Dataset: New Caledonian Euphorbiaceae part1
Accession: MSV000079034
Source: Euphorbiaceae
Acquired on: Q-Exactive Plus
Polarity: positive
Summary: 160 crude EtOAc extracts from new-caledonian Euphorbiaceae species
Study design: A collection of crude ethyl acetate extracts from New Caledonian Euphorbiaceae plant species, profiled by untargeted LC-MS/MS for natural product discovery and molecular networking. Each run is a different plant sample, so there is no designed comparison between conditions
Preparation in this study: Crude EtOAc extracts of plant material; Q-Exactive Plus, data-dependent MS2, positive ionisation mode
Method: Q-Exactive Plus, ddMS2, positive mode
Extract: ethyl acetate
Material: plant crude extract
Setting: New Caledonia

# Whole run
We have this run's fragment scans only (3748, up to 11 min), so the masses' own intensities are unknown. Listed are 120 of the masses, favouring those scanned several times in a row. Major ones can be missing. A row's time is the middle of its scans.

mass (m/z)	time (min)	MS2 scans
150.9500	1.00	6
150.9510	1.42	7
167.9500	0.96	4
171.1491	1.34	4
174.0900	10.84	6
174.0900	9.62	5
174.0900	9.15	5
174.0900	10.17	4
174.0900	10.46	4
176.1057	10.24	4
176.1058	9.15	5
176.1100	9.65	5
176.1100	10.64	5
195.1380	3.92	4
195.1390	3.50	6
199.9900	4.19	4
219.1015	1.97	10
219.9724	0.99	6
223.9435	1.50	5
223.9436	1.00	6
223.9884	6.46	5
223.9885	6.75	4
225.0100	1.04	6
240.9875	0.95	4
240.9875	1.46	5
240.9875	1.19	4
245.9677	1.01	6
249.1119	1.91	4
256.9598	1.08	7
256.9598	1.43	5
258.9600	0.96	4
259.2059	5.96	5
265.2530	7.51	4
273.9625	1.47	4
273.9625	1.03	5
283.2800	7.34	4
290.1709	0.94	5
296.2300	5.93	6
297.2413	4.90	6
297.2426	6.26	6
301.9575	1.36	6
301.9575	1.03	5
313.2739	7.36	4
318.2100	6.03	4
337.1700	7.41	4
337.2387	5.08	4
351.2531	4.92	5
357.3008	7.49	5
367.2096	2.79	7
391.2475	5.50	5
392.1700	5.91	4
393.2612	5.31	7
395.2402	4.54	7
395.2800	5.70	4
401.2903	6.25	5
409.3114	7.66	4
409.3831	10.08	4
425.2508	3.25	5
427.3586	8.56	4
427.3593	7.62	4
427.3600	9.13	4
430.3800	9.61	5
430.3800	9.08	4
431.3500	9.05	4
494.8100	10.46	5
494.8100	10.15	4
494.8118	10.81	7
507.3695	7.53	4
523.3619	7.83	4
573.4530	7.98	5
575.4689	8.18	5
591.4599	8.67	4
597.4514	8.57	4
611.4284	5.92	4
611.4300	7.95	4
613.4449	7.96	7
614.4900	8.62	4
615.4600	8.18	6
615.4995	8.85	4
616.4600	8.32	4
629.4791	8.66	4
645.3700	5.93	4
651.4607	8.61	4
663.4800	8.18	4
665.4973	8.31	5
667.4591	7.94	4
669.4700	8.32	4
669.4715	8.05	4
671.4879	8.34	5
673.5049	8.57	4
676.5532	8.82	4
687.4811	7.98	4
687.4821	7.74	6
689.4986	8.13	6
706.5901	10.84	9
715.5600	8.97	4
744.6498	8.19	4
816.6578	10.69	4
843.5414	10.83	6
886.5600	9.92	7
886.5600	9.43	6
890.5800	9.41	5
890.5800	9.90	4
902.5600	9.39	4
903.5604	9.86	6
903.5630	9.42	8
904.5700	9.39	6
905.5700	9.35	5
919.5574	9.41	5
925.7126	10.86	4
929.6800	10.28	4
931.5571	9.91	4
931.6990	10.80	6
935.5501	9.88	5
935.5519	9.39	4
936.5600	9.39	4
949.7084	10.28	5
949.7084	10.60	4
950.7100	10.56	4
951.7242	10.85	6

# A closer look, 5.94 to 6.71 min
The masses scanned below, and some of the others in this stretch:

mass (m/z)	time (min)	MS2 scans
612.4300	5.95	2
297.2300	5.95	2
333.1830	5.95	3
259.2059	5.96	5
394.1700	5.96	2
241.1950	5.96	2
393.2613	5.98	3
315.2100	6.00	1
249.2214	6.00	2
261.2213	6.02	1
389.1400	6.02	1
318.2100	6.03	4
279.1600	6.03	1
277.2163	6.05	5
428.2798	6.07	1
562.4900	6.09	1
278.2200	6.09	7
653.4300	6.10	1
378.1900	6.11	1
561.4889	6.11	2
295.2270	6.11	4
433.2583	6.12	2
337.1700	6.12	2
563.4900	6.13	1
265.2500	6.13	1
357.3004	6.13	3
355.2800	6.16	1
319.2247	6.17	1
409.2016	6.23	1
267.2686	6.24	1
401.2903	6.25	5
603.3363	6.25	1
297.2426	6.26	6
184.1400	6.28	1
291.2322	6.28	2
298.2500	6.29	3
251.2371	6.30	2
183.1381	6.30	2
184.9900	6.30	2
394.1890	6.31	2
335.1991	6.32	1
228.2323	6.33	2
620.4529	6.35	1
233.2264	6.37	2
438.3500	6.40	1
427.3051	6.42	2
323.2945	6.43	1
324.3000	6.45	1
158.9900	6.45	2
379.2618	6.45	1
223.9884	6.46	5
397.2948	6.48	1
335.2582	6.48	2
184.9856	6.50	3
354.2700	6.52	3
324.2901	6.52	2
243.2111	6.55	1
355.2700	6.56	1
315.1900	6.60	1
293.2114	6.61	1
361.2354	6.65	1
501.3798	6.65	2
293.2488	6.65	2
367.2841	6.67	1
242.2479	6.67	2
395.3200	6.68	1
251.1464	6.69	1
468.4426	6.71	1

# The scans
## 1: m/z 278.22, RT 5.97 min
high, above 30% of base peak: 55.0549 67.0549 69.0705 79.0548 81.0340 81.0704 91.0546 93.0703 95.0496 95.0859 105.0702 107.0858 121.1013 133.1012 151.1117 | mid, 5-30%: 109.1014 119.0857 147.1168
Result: Ion formula probably C18H29O2+. The selected precursor is its M+1 isotope peak.

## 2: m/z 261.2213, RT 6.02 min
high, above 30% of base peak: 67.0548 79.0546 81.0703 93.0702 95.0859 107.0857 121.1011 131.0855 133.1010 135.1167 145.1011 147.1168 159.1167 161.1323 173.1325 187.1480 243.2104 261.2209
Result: FA 18:3, C18H30O2, [M+H-H2O]+ (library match).
Peak assignments:
- 261.2209 precursor
- 243.2104 C18H27+ (loss of H2O)
- 187.1480 C14H19+ (loss of C4H10O)
- 173.1325 C13H17+ (loss of C5H12O)
- 161.1323 C12H17+
- 159.1167 C12H15+
- 147.1168 C11H15+
- 145.1011 C11H13+
- 131.0855 C10H11+
- 107.0857 C8H11+
- 95.0859 C7H11+
- 93.0702 C7H9+
- 81.0703 C6H9+
- 79.0546 C6H7+
- 67.0548 C5H7+

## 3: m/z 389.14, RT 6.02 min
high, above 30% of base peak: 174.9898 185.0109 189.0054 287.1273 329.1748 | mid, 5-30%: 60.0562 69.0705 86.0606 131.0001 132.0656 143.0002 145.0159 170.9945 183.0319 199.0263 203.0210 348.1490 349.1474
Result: Small ions: 132.0656 C5H10NO3+, 86.0606 C4H8NO+, 69.0705 C5H9+. No formula scored well. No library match.

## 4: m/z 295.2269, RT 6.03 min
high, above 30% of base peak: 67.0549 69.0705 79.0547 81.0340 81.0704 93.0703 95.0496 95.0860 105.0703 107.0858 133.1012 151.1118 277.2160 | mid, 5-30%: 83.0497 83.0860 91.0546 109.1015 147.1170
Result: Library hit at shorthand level: FA 18:3;O | C18H30O3 | [M+H]+. Only the carbons, unsaturation and extra oxygens of the chain are known.
Peak assignments:
- 277.2160 C18H29O2+ (loss of H2O)
- 151.1118 C10H15O+
- 147.1170 C11H15+
- 109.1015 C8H13+
- 107.0858 C8H11+
- 105.0703 C8H9+
- 95.0860 C7H11+
- 95.0496 C6H7O+
- 93.0703 C7H9+
- 91.0546 C7H7+
- 83.0860 C6H11+
- 83.0497 C5H7O+
- 81.0704 C6H9+
- 81.0340 C5H5O+
- 79.0547 C6H7+
- 69.0705 C5H9+
- 67.0549 C5H7+

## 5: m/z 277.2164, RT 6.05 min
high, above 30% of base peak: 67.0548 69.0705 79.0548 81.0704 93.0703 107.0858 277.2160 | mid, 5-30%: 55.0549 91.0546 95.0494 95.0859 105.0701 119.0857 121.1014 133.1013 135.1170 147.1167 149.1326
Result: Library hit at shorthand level: FA 18:4 | C18H28O2 | [M+H]+. Double-bond position and branching are not determined.
Peak assignments:
- 277.2160 precursor
- 149.1326 C11H17+
- 147.1167 C11H15+
- 119.0857 C9H11+
- 107.0858 C8H11+
- 105.0701 C8H9+
- 95.0859 C7H11+
- 95.0494 C6H7O+
- 93.0703 C7H9+
- 91.0546 C7H7+
- 81.0704 C6H9+
- 79.0548 C6H7+
- 69.0705 C5H9+
- 67.0548 C5H7+
- 55.0549 C4H7+

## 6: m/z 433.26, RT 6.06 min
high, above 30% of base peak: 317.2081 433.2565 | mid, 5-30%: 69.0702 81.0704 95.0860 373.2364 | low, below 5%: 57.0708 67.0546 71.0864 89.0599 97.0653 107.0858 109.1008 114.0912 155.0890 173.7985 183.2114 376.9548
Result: Small ions: 109.1008 C8H13+, 107.0858 C8H11+, 97.0653 C6H9O+, 95.0860 C7H11+, 89.0599 C4H9O2+, 81.0704 C6H9+, 71.0864 C5H11+, 69.0702 C5H9+, 67.0546 C5H7+, 57.0708 C4H9+. No formula scored well. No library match.

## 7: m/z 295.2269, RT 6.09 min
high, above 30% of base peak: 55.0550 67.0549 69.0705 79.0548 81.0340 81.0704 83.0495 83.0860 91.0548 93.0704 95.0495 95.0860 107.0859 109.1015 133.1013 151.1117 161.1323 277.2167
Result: C18H30O3, seen as [M+H]+: FA 18:3;O. The places of the oxygens and of any double bond are not determined.
Peak assignments:
- 277.2167 C18H29O2+ (loss of H2O)
- 161.1323 C12H17+
- 151.1117 C10H15O+
- 109.1015 C8H13+
- 107.0859 C8H11+
- 95.0860 C7H11+
- 95.0495 C6H7O+
- 93.0704 C7H9+
- 91.0548 C7H7+
- 83.0860 C6H11+
- 83.0495 C5H7O+
- 81.0704 C6H9+
- 81.0340 C5H5O+
- 79.0548 C6H7+
- 69.0705 C5H9+
- 67.0549 C5H7+
- 55.0550 C4H7+

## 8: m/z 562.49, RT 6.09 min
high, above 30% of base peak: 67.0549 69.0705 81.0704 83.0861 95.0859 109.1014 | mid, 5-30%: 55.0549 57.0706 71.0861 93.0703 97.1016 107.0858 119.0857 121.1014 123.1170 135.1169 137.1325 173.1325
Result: Ion formula probably C36H65O4+. The selected precursor is its M+1 isotope peak.

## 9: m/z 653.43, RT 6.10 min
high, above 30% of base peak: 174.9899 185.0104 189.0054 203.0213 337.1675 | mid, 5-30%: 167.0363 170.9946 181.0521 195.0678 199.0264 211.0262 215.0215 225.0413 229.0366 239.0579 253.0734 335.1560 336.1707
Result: No formula scored well. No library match.

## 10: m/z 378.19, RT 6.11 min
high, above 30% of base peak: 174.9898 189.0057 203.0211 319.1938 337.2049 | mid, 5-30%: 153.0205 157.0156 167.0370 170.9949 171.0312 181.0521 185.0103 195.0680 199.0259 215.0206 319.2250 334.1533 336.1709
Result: No formula scored well. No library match.

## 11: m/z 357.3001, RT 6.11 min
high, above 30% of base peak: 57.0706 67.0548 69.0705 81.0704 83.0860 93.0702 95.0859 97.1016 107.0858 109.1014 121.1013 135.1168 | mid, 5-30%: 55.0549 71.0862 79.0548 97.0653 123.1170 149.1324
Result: Lipid MG 18:1 (C21H40O4, [M+H]+), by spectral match. The chain is known only by its carbons and double bonds.
Peak assignments:
- 149.1324 C11H17+
- 123.1170 C9H15+
- 109.1014 C8H13+
- 107.0858 C8H11+
- 97.1016 C7H13+
- 97.0653 C6H9O+
- 95.0859 C7H11+
- 93.0702 C7H9+
- 83.0860 C6H11+
- 81.0704 C6H9+
- 79.0548 C6H7+
- 71.0862 C5H11+
- 69.0705 C5H9+
- 67.0548 C5H7+
- 57.0706 C4H9+
- 55.0549 C4H7+

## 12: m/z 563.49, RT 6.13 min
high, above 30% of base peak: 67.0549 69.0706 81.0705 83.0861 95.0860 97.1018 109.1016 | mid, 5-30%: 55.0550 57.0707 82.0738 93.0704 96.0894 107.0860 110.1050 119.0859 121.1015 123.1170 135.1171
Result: Small ions: 123.1170 C9H15+, 119.0859 C9H11+, 109.1016 C8H13+, 107.0860 C8H11+, 97.1018 C7H13+, 95.0860 C7H11+, 93.0704 C7H9+, 83.0861 C6H11+, 81.0705 C6H9+, 69.0706 C5H9+, 67.0549 C5H7+, 57.0707 C4H9+, 55.0550 C4H7+. No formula scored well. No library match.

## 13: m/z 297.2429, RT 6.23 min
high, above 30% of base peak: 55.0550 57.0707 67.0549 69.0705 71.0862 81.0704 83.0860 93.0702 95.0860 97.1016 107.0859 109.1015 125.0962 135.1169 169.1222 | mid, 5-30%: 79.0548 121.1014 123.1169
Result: FA 18:2;O, C18H32O3, [M+H]+ (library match).
Peak assignments:
- 125.0962 C8H13O+
- 123.1169 C9H15+
- 109.1015 C8H13+
- 107.0859 C8H11+
- 97.1016 C7H13+
- 95.0860 C7H11+
- 93.0702 C7H9+
- 83.0860 C6H11+
- 81.0704 C6H9+
- 79.0548 C6H7+
- 71.0862 C5H11+
- 69.0705 C5H9+
- 67.0549 C5H7+
- 57.0707 C4H9+
- 55.0550 C4H7+

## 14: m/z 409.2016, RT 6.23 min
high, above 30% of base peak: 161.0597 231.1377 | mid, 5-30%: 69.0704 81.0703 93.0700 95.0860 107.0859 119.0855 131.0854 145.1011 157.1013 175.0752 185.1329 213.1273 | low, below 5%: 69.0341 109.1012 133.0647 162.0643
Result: Small ions: 157.1013 C12H13+, 145.1011 C11H13+, 131.0854 C10H11+, 119.0855 C9H11+, 107.0859 C8H11+, 95.0860 C7H11+, 93.0700 C7H9+, 81.0703 C6H9+, 69.0704 C5H9+. No formula scored well. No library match.

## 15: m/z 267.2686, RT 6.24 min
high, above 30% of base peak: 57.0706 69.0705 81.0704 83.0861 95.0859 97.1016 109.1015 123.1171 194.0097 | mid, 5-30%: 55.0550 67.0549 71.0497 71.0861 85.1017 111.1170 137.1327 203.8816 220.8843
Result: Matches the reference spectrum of FOH 18:2: C18H34O, ion [M+H]+. The chain is known only by its carbons and double bonds.
Peak assignments:
- 137.1327 C10H17+
- 123.1171 C9H15+
- 111.1170 C8H15+
- 109.1015 C8H13+
- 97.1016 C7H13+
- 95.0859 C7H11+
- 85.1017 C6H13+
- 83.0861 C6H11+
- 81.0704 C6H9+
- 71.0861 C5H11+
- 71.0497 C4H7O+
- 69.0705 C5H9+
- 67.0549 C5H7+
- 57.0706 C4H9+
- 55.0550 C4H7+

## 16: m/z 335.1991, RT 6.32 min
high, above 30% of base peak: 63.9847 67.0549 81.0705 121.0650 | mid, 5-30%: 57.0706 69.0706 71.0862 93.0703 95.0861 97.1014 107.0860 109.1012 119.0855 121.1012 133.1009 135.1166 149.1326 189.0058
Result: Elutes with scan 13, and the two masses fit one molecule, C18H32O3, as [M+H]+ there and [M+K]+ here. Without that clue: Small ions: 149.1326 C11H17+, 119.0855 C9H11+, 109.1012 C8H13+, 107.0860 C8H11+, 97.1014 C7H13+, 95.0861 C7H11+, 93.0703 C7H9+, 81.0705 C6H9+, 71.0862 C5H11+, 69.0706 C5H9+, 67.0549 C5H7+, 57.0706 C4H9+. No formula scored well. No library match.

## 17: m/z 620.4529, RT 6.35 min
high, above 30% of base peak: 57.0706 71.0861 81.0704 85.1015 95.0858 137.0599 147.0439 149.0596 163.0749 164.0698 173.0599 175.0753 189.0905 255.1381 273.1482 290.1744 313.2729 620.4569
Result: Small ions: 95.0858 C7H11+, 85.1015 C6H13+, 81.0704 C6H9+, 71.0861 C5H11+, 57.0706 C4H9+. No formula scored well. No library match.

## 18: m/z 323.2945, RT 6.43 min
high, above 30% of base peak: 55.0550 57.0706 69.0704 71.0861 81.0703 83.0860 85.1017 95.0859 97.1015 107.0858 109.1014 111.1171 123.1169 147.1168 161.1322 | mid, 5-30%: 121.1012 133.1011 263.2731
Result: Tentative: FA 20:2 methyl ester (C21H38O2, [M+H]+). Double-bond position and branching are not determined.
Peak assignments:
- 161.1322 C12H17+
- 147.1168 C11H15+
- 123.1169 C9H15+
- 111.1171 C8H15+
- 109.1014 C8H13+
- 107.0858 C8H11+
- 97.1015 C7H13+
- 95.0859 C7H11+
- 85.1017 C6H13+
- 83.0860 C6H11+
- 81.0703 C6H9+
- 71.0861 C5H11+
- 69.0704 C5H9+
- 57.0706 C4H9+

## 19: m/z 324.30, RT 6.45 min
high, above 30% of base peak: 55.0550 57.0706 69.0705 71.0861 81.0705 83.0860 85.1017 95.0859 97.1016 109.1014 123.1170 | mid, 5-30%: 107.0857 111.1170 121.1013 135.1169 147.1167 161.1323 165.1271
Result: Small ions: 123.1170 C9H15+, 111.1170 C8H15+, 109.1014 C8H13+, 107.0857 C8H11+, 97.1016 C7H13+, 95.0859 C7H11+, 85.1017 C6H13+, 83.0860 C6H11+, 81.0705 C6H9+, 71.0861 C5H11+, 69.0705 C5H9+, 57.0706 C4H9+, 55.0550 C4H7+. No formula scored well. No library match.

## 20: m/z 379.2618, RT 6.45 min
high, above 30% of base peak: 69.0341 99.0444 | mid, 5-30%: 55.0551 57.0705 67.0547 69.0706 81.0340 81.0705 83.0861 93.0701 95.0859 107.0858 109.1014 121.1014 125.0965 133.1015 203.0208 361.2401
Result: Small ions: 125.0965 C8H13O+, 109.1014 C8H13+, 107.0858 C8H11+, 99.0444 C5H7O2+, 95.0859 C7H11+, 93.0701 C7H9+, 83.0861 C6H11+, 81.0705 C6H9+, 81.0340 C5H5O+, 69.0706 C5H9+, 69.0341 C4H5O+, 67.0547 C5H7+, 57.0705 C4H9+, 55.0551 C4H7+. No formula scored well. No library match.

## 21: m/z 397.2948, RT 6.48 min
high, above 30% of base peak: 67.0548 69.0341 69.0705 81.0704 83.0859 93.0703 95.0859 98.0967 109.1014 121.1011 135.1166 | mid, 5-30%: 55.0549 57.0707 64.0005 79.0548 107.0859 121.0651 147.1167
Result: Small ions: 147.1167 C11H15+, 121.0651 C8H9O+, 109.1014 C8H13+, 107.0859 C8H11+, 98.0967 C6H12N+, 95.0859 C7H11+, 93.0703 C7H9+, 83.0859 C6H11+, 81.0704 C6H9+, 79.0548 C6H7+, 69.0705 C5H9+, 69.0341 C4H5O+, 67.0548 C5H7+, 57.0707 C4H9+, 55.0549 C4H7+. No formula scored well. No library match.

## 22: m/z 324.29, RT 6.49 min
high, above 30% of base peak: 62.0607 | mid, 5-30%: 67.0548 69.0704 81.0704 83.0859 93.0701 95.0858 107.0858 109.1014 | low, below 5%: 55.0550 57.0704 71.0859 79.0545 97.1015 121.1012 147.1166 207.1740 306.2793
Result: [M+H]+ of NAE 18:2, C20H37NO2; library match, given at the level the spectrum supports.
Peak assignments:
- 306.2793 C20H36NO+ (loss of H2O)
- 147.1166 C11H15+
- 109.1014 C8H13+
- 107.0858 C8H11+
- 97.1015 C7H13+
- 95.0858 C7H11+
- 93.0701 C7H9+
- 83.0859 C6H11+
- 81.0704 C6H9+
- 79.0545 C6H7+
- 71.0859 C5H11+
- 69.0704 C5H9+
- 67.0548 C5H7+
- 62.0607 C2H8NO+
- 57.0704 C4H9+
- 55.0550 C4H7+

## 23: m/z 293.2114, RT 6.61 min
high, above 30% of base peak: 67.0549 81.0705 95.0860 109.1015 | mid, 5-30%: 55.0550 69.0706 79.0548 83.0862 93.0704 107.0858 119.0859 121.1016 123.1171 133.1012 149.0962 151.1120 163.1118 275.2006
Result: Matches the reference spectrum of FA 18:2;O3: C18H32O5, ion [M+H-2H2O]+.
Peak assignments:
- 275.2006 C18H27O2+ (loss of H2O)
- 163.1118 C11H15O+
- 151.1120 C10H15O+
- 149.0962 C10H13O+
- 123.1171 C9H15+
- 119.0859 C9H11+
- 109.1015 C8H13+
- 107.0858 C8H11+
- 95.0860 C7H11+
- 93.0704 C7H9+
- 83.0862 C6H11+
- 81.0705 C6H9+
- 79.0548 C6H7+
- 69.0706 C5H9+
- 67.0549 C5H7+
- 55.0550 C4H7+

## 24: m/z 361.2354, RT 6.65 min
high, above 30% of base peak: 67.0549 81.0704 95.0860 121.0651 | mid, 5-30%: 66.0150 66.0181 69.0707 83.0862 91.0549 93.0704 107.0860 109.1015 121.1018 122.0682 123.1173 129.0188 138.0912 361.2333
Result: Small ions: 129.0188 C5H5O4+, 123.1173 C9H15+, 121.0651 C8H9O+, 109.1015 C8H13+, 107.0860 C8H11+, 95.0860 C7H11+, 93.0704 C7H9+, 91.0549 C7H7+, 83.0862 C6H11+, 81.0704 C6H9+, 69.0707 C5H9+, 67.0549 C5H7+. No formula scored well. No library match.

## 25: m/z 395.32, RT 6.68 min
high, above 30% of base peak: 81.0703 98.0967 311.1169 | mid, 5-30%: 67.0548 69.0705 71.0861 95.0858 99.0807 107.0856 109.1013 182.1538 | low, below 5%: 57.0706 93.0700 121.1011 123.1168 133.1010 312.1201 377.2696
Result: Small ions: 109.1013 C8H13+, 107.0856 C8H11+, 99.0807 C6H11O+, 98.0967 C6H12N+, 95.0858 C7H11+, 81.0703 C6H9+, 71.0861 C5H11+, 69.0705 C5H9+, 67.0548 C5H7+. No formula scored well. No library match.

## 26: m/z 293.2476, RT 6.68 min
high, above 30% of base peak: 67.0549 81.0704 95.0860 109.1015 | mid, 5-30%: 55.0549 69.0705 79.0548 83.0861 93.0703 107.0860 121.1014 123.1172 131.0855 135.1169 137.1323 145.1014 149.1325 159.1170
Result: C19H32O2, seen as [M+H]+: FA 18:3 methyl ester.
Peak assignments:
- 159.1170 C12H15+
- 149.1325 C11H17+
- 145.1014 C11H13+
- 137.1323 C10H17+
- 131.0855 C10H11+
- 123.1172 C9H15+
- 109.1015 C8H13+
- 107.0860 C8H11+
- 95.0860 C7H11+
- 93.0703 C7H9+
- 83.0861 C6H11+
- 81.0704 C6H9+
- 79.0548 C6H7+
- 69.0705 C5H9+
- 67.0549 C5H7+
- 55.0549 C4H7+

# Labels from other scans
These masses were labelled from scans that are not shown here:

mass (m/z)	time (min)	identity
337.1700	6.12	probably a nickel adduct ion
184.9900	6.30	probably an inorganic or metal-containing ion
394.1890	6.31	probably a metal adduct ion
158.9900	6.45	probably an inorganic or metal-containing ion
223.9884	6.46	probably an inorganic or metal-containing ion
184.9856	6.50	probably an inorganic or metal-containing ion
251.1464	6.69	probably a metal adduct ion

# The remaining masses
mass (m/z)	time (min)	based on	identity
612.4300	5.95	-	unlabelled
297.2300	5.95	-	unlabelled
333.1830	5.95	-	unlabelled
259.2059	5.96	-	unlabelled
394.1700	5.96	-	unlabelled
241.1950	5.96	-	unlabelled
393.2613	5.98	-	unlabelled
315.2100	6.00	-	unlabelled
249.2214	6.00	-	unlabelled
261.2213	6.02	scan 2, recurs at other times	putatively FA 18:3, C18H30O2 [M+H-H2O]+ (perhaps background, or a peak's tail)
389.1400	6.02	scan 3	unlabelled
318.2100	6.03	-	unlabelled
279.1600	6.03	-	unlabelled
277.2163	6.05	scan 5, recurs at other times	putatively FA 18:4, C18H28O2 [M+H]+ (perhaps background, or a peak's tail)
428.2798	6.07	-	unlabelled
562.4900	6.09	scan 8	perhaps an isotope peak of C36H65O4+
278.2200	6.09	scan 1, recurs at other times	perhaps an isotope peak of C18H29O2+ (perhaps background, or a peak's tail)
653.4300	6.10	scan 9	unlabelled
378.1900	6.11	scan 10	unlabelled
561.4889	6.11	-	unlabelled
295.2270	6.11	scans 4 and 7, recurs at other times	putatively FA 18:3;O, C18H30O3 [M+H]+ (perhaps background, or a peak's tail)
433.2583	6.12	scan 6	unlabelled
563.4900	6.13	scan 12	unlabelled
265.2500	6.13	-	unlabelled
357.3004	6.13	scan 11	putatively MG 18:1, C21H40O4 [M+H]+
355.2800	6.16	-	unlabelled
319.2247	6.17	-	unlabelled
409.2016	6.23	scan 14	unlabelled
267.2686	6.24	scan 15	putatively FOH 18:2, C18H34O [M+H]+
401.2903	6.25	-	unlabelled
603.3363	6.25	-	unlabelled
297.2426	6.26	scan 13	putatively FA 18:2;O, C18H32O3 [M+H]+
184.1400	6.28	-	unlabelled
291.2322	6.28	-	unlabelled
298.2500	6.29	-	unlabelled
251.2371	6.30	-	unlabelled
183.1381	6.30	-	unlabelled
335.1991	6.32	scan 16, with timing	probably [M+K]+ of the molecule that gives 297.2426 (putatively FA 18:2;O)
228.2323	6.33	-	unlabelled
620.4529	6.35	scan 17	unlabelled
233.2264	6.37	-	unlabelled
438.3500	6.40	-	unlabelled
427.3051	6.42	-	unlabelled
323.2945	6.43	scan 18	tentatively FA 20:2 methyl ester or an isomer, C21H38O2 [M+H]+
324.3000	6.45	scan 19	unlabelled
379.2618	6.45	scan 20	unlabelled
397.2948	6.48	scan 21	unlabelled
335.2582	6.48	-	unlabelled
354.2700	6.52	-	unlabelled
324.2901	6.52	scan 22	putatively NAE 18:2, C20H37NO2 [M+H]+
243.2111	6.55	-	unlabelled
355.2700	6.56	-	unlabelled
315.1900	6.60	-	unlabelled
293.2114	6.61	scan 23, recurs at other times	putatively FA 18:2;O3, C18H32O5 [M+H-2H2O]+ (perhaps background, or a peak's tail)
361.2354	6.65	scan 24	unlabelled
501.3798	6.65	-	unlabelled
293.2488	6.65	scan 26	putatively FA 18:3 methyl ester, C19H32O2 [M+H]+
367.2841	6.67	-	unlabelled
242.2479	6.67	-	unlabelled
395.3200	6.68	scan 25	unlabelled
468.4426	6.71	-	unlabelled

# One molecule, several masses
- At 6.26 min, 2 masses probably come from one molecule, putatively FA 18:2;O (C18H32O3): 297.2426 [M+H]+ and 335.1991 [M+K]+.